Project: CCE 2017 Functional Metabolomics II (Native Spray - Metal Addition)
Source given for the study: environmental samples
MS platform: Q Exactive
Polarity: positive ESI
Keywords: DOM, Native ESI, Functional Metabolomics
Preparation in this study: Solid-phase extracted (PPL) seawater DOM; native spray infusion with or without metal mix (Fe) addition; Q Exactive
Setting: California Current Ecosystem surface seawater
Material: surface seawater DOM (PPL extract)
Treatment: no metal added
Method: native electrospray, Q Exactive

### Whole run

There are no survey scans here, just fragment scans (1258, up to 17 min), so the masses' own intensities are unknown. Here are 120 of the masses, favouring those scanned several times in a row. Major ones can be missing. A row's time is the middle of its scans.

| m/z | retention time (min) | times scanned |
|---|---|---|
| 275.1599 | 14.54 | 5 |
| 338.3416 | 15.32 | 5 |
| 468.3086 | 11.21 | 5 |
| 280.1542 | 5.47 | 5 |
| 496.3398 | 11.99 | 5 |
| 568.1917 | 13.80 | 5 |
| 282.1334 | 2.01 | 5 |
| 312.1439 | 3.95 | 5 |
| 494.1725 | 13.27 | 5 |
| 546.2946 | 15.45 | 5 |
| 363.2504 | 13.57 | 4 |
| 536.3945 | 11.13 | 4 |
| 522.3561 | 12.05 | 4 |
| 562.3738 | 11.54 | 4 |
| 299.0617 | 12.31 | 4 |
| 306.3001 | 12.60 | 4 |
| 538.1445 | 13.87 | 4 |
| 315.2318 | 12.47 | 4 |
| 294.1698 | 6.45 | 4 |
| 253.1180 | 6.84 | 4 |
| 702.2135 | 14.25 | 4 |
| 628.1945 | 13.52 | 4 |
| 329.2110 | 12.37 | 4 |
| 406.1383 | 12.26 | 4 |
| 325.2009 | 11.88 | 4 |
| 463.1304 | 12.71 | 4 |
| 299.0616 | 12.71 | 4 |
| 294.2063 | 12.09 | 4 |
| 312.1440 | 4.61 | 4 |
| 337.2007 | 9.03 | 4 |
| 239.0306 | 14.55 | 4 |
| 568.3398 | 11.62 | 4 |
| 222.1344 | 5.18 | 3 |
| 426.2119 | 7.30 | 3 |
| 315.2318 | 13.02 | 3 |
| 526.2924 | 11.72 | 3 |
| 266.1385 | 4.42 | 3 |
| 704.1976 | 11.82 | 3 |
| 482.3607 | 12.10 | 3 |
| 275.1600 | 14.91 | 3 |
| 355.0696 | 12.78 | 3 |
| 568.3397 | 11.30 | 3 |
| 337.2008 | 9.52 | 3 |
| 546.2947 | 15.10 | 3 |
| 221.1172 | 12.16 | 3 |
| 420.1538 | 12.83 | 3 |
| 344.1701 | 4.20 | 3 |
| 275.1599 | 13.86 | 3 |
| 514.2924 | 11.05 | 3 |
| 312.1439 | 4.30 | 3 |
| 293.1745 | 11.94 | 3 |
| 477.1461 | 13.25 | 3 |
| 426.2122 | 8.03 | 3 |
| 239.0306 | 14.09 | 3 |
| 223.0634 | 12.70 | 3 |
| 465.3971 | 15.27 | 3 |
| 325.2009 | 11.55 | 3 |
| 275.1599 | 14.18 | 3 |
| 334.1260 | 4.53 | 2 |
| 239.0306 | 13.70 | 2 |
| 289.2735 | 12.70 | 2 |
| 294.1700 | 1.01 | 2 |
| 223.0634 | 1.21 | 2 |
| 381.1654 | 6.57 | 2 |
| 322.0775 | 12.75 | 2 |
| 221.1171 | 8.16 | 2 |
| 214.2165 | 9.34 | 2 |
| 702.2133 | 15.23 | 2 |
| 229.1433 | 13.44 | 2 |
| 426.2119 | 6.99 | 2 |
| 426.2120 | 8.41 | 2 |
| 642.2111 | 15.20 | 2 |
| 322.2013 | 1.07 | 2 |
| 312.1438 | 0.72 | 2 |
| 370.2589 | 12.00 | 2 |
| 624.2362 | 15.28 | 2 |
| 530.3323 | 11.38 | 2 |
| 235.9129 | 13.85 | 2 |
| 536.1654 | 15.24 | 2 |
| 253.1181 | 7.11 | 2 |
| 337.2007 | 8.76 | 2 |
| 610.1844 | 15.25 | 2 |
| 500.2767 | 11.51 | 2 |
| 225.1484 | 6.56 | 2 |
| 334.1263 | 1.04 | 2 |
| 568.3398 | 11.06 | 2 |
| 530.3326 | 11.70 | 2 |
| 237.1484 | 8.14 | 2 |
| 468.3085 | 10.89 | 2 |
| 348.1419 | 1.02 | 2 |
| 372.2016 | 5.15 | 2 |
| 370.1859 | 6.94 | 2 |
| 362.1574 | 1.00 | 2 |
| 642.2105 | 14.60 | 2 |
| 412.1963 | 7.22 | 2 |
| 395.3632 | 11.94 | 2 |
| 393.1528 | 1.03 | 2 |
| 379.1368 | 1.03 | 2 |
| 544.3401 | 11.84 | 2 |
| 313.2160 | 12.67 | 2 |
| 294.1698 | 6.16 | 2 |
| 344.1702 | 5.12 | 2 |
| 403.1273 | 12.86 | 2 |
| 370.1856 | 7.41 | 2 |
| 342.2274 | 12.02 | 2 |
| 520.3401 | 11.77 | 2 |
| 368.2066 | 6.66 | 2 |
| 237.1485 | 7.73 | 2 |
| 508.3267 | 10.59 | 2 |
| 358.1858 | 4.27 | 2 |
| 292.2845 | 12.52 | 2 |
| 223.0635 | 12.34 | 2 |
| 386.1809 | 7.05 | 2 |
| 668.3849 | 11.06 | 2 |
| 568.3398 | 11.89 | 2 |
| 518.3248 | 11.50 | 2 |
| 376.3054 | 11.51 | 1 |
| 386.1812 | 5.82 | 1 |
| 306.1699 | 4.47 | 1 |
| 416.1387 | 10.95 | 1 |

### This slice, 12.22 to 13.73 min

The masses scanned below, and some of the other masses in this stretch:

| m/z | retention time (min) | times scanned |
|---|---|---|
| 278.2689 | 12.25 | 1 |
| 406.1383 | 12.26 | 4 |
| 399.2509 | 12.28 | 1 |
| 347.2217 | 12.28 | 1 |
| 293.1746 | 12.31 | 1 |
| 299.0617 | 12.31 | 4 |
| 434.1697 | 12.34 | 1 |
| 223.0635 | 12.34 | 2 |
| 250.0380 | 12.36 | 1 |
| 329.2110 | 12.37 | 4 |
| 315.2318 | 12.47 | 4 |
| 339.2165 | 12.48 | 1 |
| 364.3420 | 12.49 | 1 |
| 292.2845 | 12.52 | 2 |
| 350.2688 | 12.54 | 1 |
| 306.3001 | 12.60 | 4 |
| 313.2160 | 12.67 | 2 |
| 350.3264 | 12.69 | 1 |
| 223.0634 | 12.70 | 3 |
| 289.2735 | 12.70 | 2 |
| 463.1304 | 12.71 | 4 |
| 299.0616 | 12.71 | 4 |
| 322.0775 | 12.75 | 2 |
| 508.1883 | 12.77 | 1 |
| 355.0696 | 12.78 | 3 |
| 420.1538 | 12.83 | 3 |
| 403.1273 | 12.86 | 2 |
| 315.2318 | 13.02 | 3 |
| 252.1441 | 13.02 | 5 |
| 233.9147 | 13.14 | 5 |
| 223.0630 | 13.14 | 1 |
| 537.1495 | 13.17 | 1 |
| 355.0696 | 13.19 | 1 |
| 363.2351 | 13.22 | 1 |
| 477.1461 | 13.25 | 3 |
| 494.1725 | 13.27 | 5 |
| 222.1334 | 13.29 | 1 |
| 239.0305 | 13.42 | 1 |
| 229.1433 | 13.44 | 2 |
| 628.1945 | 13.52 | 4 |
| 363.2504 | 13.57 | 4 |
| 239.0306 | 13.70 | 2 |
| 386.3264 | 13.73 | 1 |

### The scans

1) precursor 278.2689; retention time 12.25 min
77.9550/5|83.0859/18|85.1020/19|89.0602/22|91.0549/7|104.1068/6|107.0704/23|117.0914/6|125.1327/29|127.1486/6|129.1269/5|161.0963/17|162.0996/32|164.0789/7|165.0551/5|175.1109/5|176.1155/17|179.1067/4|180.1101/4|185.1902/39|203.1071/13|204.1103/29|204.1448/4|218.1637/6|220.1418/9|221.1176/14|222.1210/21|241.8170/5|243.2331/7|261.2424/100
Ion formula probably C15H36NO3+. (p = 0.61).
Peak assignments:
83.0859 C6H11+
85.1020 C6H13+
104.1068 C5H14NO+
107.0704 C4H11O3+
117.0914 C6H13O2+
125.1327 C9H17+
127.1486 C9H19+
185.1902 C12H25O+
243.2331 C15H31O2+
261.2424 C15H33O3+

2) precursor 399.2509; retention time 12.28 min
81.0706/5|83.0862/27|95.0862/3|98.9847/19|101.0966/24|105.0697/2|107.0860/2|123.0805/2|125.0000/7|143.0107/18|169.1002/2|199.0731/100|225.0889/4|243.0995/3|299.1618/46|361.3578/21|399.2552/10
Level 3: C18H39O7P | [M+H]+ | Tri(butoxyethyl)phosphate or isomer | CCCCOCCOP(=O)(OCCOCCCC)OCCOCCCC.
Peak assignments:
83.0862 C6H11+
98.9847 H4O4P+
101.0966 C6H13O+
125.0000 C2H6O4P+
143.0107 C2H8O5P+
199.0731 C6H16O5P+
225.0889 C8H18O5P+
243.0995 C8H20O6P+
299.1618 C12H28O6P+
399.2552 C18H40O7P+ precursor

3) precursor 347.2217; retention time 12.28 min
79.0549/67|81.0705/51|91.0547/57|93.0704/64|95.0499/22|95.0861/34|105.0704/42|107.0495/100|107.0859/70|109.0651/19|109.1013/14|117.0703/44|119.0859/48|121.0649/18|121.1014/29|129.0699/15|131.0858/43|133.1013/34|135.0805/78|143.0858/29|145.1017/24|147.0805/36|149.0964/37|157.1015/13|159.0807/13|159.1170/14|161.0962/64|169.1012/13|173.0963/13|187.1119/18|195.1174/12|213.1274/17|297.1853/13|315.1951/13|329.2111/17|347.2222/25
Ion C21H31O4+, likely [M+H]+ of C21H30O4; structure open. (p = 0.89).
Peak assignments:
79.0549 C6H7+
81.0705 C6H9+
91.0547 C7H7+
93.0704 C7H9+
95.0499 C6H7O+
95.0861 C7H11+
105.0704 C8H9+
107.0495 C7H7O+
107.0859 C8H11+
109.0651 C7H9O+
109.1013 C8H13+
117.0703 C9H9+
119.0859 C9H11+
121.0649 C8H9O+
121.1014 C9H13+
129.0699 C10H9+
131.0858 C10H11+
133.1013 C10H13+
135.0805 C9H11O+
143.0858 C11H11+
145.1017 C11H13+
147.0805 C10H11O+
149.0964 C10H13O+
157.1015 C12H13+
159.0807 C11H11O+
159.1170 C12H15+
161.0962 C11H13O+
169.1012 C13H13+
173.0963 C12H13O+
187.1119 C13H15O+
213.1274 C15H17O+
297.1853 C20H25O2+
329.2111 C21H29O3+
347.2222 C21H31O4+ precursor

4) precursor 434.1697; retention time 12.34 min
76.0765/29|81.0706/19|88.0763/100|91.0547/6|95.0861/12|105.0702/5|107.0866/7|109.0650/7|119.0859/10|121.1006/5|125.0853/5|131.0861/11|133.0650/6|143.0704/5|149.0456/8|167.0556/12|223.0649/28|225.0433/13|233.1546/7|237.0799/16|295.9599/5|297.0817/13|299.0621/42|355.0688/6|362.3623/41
Low-mass fragments fit 131.0861 C10H11+, 119.0859 C9H11+, 107.0866 C8H11+, 105.0702 C8H9+, 95.0861 C7H11+, 91.0547 C7H7+, 88.0763 C4H10NO+, 81.0706 C6H9+, 76.0765 C3H10NO+. Formula: undetermined. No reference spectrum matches.

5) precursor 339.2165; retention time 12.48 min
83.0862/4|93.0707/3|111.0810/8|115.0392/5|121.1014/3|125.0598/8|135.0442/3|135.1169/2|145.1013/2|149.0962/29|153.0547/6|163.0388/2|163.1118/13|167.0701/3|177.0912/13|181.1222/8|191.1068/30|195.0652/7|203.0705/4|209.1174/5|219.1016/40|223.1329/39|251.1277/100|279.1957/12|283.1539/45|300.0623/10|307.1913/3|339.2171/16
Ion C19H31O5+, likely [M+H]+ of C19H30O5; structure open. (p = 0.85).
Peak assignments:
111.0810 C7H11O+
115.0392 C5H7O3+
125.0598 C7H9O2+
149.0962 C10H13O+
153.0547 C8H9O3+
163.1118 C11H15O+
177.0912 C11H13O2+
181.1222 C11H17O2+
191.1068 C12H15O2+
195.0652 C10H11O4+
209.1174 C12H17O3+
223.1329 C13H19O3+
251.1277 C14H19O4+
279.1957 C17H27O3+
283.1539 C15H23O5+
339.2171 C19H31O5+ precursor

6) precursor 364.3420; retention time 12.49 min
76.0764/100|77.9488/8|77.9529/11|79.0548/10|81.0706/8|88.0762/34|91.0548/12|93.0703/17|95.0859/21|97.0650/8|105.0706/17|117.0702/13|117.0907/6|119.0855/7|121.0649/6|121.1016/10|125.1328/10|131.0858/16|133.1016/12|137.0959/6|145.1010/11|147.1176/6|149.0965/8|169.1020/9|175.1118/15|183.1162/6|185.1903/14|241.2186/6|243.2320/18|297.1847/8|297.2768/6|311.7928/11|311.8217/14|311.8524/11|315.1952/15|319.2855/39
Ion formula probably C20H46NO4+. (p = 0.75).
Peak assignments:
79.0548 C6H7+
81.0706 C6H9+
91.0548 C7H7+
93.0703 C7H9+
95.0859 C7H11+
97.0650 C6H9O+
105.0706 C8H9+
117.0907 C6H13O2+
119.0855 C9H11+
121.1016 C9H13+
125.1328 C9H17+
133.1016 C10H13+
137.0959 C9H13O+
147.1176 C11H15+
185.1903 C12H25O+
319.2855 C18H39O4+

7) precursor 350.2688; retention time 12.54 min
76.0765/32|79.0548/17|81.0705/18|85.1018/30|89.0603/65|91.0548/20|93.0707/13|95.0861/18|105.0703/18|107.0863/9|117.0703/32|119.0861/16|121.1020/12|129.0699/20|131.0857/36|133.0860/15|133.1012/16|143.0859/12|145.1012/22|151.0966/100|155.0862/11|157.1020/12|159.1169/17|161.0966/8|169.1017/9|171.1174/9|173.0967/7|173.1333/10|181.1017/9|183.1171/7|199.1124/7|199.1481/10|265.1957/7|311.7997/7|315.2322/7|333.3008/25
The ion is C21H36NO3+. (p = 0.94).
Peak assignments:
79.0548 C6H7+
81.0705 C6H9+
85.1018 C6H13+
91.0548 C7H7+
93.0707 C7H9+
95.0861 C7H11+
105.0703 C8H9+
107.0863 C8H11+
117.0703 C9H9+
119.0861 C9H11+
121.1020 C9H13+
129.0699 C10H9+
131.0857 C10H11+
133.1012 C10H13+
143.0859 C11H11+
145.1012 C11H13+
155.0862 C12H11+
157.1020 C12H13+
159.1169 C12H15+
161.0966 C11H13O+
169.1017 C13H13+
171.1174 C13H15+
173.0967 C12H13O+
173.1333 C13H17+
181.1017 C14H13+
183.1171 C14H15+
265.1957 C20H25+
315.2322 C21H31O2+

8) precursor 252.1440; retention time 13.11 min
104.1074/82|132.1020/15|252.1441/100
Ion C10H22NO6+, likely [M]+ of C10H22NO6; structure open. (p = 0.80).
Candidates for C10H22NO6 [M]+, with the chance of each:
C[N+](C)(C)CCOC(=O)C(O)C(O)C(O)CO (in silico) (0.20)
not listed (0.80)
Peak assignments:
104.1074 C5H14NO+
132.1020 C6H14NO2+
252.1441 C10H22NO6+ precursor

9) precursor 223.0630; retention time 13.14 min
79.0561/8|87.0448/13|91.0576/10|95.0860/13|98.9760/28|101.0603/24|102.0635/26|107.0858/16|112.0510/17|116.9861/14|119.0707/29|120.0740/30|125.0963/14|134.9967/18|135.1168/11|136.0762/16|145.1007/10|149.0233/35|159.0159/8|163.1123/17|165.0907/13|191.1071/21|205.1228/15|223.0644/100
Low-mass fragments fit 136.0762 C8H10NO+, 119.0707 C5H11O3+, 107.0858 C8H11+, 101.0603 C5H9O2+, 95.0860 C7H11+, 87.0448 C4H7O2+. Formula: undetermined. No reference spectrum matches.

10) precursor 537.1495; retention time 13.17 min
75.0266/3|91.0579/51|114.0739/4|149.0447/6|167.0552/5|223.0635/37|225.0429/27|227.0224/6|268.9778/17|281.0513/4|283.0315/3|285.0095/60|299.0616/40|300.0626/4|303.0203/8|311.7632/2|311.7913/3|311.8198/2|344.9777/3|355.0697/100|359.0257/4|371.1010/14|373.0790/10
Reads as siloxane background ion. (p = 0.95)

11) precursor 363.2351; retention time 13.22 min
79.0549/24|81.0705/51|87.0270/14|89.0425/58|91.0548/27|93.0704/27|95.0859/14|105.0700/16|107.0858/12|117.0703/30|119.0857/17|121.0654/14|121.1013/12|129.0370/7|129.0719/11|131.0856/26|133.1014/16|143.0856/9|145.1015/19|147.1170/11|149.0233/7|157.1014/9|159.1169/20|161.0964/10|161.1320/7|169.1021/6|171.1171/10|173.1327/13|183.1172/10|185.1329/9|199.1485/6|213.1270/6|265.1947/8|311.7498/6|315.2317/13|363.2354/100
Candidate ion formulas, none certain: C22H35O2S+, score 0.89. Assuming C22H35O2S+: fragment formulas: 315.2317 C21H31O2+, 199.1485 C15H19+, 185.1329 C14H17+, 183.1172 C14H15+, 173.1327 C13H17+, 171.1171 C13H15+, 169.1021 C13H13+, 161.0964 C11H13O+, 159.1169 C12H15+, 157.1014 C12H13+, 147.1170 C11H15+, 145.1015 C11H13+, 143.0856 C11H11+, 133.1014 C10H13+, 131.0856 C10H11+, 129.0370 C6H9OS+, 121.1013 C9H13+, 121.0654 C8H9O+, 119.0857 C9H11+, 117.0703 C9H9+, 107.0858 C8H11+, 105.0700 C8H9+, 95.0859 C7H11+, 93.0704 C7H9+, 91.0548 C7H7+, 89.0425 C4H9S+, 87.0270 C4H7S+, 81.0705 C6H9+, 79.0549 C6H7+. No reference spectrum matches.

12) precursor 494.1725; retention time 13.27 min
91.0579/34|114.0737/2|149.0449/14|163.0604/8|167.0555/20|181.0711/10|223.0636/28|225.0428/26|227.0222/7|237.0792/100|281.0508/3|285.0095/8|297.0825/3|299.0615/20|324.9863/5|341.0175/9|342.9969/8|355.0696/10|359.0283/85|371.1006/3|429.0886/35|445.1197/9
Reads as siloxane background ion. (p = 0.95)

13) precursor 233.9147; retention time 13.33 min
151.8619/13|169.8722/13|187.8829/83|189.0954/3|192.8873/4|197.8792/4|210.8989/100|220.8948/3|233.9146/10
Reads as inorganic or metal-containing ion. (p = 0.80)

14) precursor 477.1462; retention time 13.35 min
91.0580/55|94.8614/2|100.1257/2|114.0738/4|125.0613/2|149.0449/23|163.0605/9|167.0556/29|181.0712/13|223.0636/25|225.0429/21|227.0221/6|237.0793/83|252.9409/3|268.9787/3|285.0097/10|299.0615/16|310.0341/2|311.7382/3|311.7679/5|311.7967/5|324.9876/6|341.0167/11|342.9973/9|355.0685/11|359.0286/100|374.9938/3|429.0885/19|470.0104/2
Reads as siloxane background ion. (p = 0.95)

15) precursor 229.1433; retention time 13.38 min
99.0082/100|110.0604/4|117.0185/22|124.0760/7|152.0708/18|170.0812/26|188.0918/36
Ion C12H21O4+, likely [M+H]+ of C12H20O4; structure open. (p = 0.94). Class: Fatty Acyls.
Candidates for C12H20O4 [M+H]+, with the chance of each:
Dibutyl maleate, CCCCOC(=O)C=CC(=O)OCCCC (0.20)
bis(2-methylpropyl) (E)-but-2-enedioate, CC(C)COC(=O)C=CC(=O)OCC(C)C (0.09)
not listed (0.71)
Peak assignments:
99.0082 C4H3O3+
117.0185 C4H5O4+

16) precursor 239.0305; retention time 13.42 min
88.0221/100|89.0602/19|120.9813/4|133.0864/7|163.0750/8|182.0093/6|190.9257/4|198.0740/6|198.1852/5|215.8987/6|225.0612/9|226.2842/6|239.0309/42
Ion C10H11N2OS2+, likely [M+H]+ of C10H10N2OS2; structure open. (p = 0.73).
Candidates for C10H10N2OS2 [M+H]+, with the chance of each:
CN(C)C(=S)Oc1nc2ccccc2s1 (in silico) (0.17)
not listed (0.83)
Peak assignments:
88.0221 C3H6NS+
182.0093 C8H8NS2+
239.0309 C10H11N2OS2+ precursor

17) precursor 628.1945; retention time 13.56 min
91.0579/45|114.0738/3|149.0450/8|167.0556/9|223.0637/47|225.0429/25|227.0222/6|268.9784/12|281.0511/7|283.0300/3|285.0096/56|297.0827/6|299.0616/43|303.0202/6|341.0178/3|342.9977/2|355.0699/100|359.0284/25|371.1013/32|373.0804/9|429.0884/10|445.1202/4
Reads as siloxane background ion. (p = 0.95)

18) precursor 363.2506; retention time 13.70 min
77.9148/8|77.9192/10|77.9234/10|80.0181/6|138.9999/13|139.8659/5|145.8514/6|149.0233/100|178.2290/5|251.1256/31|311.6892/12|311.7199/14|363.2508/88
Ion formula probably C20H36NaO4+. The call may need more than this one scan.

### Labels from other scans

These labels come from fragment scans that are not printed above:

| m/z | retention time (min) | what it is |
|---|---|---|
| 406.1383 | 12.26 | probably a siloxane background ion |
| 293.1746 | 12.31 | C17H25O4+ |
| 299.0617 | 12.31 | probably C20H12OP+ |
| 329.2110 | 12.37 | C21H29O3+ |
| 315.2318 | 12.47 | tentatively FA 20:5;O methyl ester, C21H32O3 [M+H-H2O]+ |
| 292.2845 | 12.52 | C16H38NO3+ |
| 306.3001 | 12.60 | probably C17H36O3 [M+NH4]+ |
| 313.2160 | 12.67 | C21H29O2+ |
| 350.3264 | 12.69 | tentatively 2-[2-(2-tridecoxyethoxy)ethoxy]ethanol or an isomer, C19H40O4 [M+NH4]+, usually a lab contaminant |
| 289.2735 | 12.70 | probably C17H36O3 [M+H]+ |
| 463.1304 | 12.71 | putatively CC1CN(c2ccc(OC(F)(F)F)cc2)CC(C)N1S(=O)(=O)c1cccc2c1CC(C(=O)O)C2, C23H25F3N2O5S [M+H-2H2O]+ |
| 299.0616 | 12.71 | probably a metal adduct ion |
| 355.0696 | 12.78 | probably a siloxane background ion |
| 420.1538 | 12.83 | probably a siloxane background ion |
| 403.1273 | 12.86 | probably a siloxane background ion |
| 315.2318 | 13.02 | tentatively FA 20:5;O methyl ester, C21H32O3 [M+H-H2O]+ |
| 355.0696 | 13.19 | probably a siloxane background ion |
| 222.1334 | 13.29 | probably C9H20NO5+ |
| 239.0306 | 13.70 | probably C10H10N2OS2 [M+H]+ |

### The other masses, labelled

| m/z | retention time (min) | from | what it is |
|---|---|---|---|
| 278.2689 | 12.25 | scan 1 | tentatively C15H36NO3+ |
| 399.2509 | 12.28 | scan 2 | tentatively Tri(butoxyethyl)phosphate or an isomer, C18H39O7P [M+H]+, usually a lab contaminant |
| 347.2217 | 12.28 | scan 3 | probably C21H30O4 [M+H]+ |
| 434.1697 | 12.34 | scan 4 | no label |
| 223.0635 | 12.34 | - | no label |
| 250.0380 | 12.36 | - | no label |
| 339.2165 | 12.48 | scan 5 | probably C19H30O5 [M+H]+ |
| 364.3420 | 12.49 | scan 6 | tentatively C20H46NO4+ |
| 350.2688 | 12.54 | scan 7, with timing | probably [M+NH4]+ of the molecule that gives 315.2318 (tentatively FA 20:5;O methyl ester) |
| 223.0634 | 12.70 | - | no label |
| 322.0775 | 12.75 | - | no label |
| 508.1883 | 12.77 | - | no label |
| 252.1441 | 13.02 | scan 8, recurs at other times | probably C10H22NO6 [M]+ (perhaps background, or a peak's tail) |
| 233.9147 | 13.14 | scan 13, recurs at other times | probably an inorganic or metal-containing ion (perhaps background, or a peak's tail) |
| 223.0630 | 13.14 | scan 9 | no label |
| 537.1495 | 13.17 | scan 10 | probably a siloxane background ion |
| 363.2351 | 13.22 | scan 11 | no label |
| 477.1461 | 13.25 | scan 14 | probably a siloxane background ion |
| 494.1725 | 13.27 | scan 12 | probably a siloxane background ion |
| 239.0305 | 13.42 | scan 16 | probably C10H10N2OS2 [M+H]+ |
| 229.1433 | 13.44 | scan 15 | probably C12H20O4 [M+H]+ |
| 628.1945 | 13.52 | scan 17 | probably a siloxane background ion |
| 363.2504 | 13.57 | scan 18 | tentatively C20H36NaO4+ |
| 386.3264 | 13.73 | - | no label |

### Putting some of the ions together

- At 12.47 min, 2 masses probably come from one molecule, tentatively FA 20:5;O methyl ester (C21H32O3): 315.2318 [M+H-H2O]+ and 350.2688 [M+NH4]+.